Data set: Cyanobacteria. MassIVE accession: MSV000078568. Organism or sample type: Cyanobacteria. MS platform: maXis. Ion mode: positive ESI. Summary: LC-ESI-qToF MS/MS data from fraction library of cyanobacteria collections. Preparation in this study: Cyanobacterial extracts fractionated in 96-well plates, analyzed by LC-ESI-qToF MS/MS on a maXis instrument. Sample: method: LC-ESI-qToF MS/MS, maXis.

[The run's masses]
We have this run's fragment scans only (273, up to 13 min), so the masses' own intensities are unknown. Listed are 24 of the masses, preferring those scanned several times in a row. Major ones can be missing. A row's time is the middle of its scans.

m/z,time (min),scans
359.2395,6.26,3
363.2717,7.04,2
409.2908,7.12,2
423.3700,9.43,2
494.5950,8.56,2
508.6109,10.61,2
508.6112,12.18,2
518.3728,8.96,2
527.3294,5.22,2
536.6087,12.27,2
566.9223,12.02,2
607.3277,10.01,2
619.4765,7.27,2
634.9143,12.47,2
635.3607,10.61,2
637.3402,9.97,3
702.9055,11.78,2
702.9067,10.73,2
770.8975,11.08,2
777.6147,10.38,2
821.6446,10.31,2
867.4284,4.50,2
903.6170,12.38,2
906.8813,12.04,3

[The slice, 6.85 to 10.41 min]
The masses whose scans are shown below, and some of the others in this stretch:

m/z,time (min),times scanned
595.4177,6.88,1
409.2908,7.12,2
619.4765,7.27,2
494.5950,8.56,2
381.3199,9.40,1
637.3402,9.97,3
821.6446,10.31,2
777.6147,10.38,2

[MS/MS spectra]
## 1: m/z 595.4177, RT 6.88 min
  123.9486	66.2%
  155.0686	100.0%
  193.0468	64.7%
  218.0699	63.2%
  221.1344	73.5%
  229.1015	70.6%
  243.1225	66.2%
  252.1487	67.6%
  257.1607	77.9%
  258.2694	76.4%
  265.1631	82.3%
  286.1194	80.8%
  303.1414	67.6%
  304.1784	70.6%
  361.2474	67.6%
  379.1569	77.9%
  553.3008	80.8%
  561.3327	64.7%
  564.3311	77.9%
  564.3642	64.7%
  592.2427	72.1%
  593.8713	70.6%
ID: Ion formula probably C32H60NaO8+. A better scan would help confirm this.

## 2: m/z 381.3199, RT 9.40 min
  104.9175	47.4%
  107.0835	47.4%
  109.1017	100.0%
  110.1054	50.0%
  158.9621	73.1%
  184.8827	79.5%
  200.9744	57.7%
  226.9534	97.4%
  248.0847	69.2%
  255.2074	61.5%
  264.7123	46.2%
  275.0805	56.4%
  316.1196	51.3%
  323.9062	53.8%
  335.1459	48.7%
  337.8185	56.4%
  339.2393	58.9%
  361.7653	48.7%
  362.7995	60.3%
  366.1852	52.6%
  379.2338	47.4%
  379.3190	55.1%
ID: Ion formula probably C27H41O+. A better scan would help confirm this.

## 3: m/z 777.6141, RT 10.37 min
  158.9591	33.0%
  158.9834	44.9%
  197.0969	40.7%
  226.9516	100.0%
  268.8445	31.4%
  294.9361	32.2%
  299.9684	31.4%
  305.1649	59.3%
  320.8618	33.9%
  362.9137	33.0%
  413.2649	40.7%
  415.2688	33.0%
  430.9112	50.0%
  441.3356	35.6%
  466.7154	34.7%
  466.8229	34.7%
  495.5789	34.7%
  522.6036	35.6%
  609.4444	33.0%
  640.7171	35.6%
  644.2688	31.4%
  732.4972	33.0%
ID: Ion formula probably C42H86N2O8P+.

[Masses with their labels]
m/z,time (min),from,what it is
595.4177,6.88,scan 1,tentatively C32H60NaO8+
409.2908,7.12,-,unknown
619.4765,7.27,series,"probably an ethoxylated polymer, one of a series with steps of C2H4O"
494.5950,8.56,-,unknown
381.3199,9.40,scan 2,tentatively C27H41O+
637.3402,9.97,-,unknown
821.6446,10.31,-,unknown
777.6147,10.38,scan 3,tentatively C42H86N2O8P+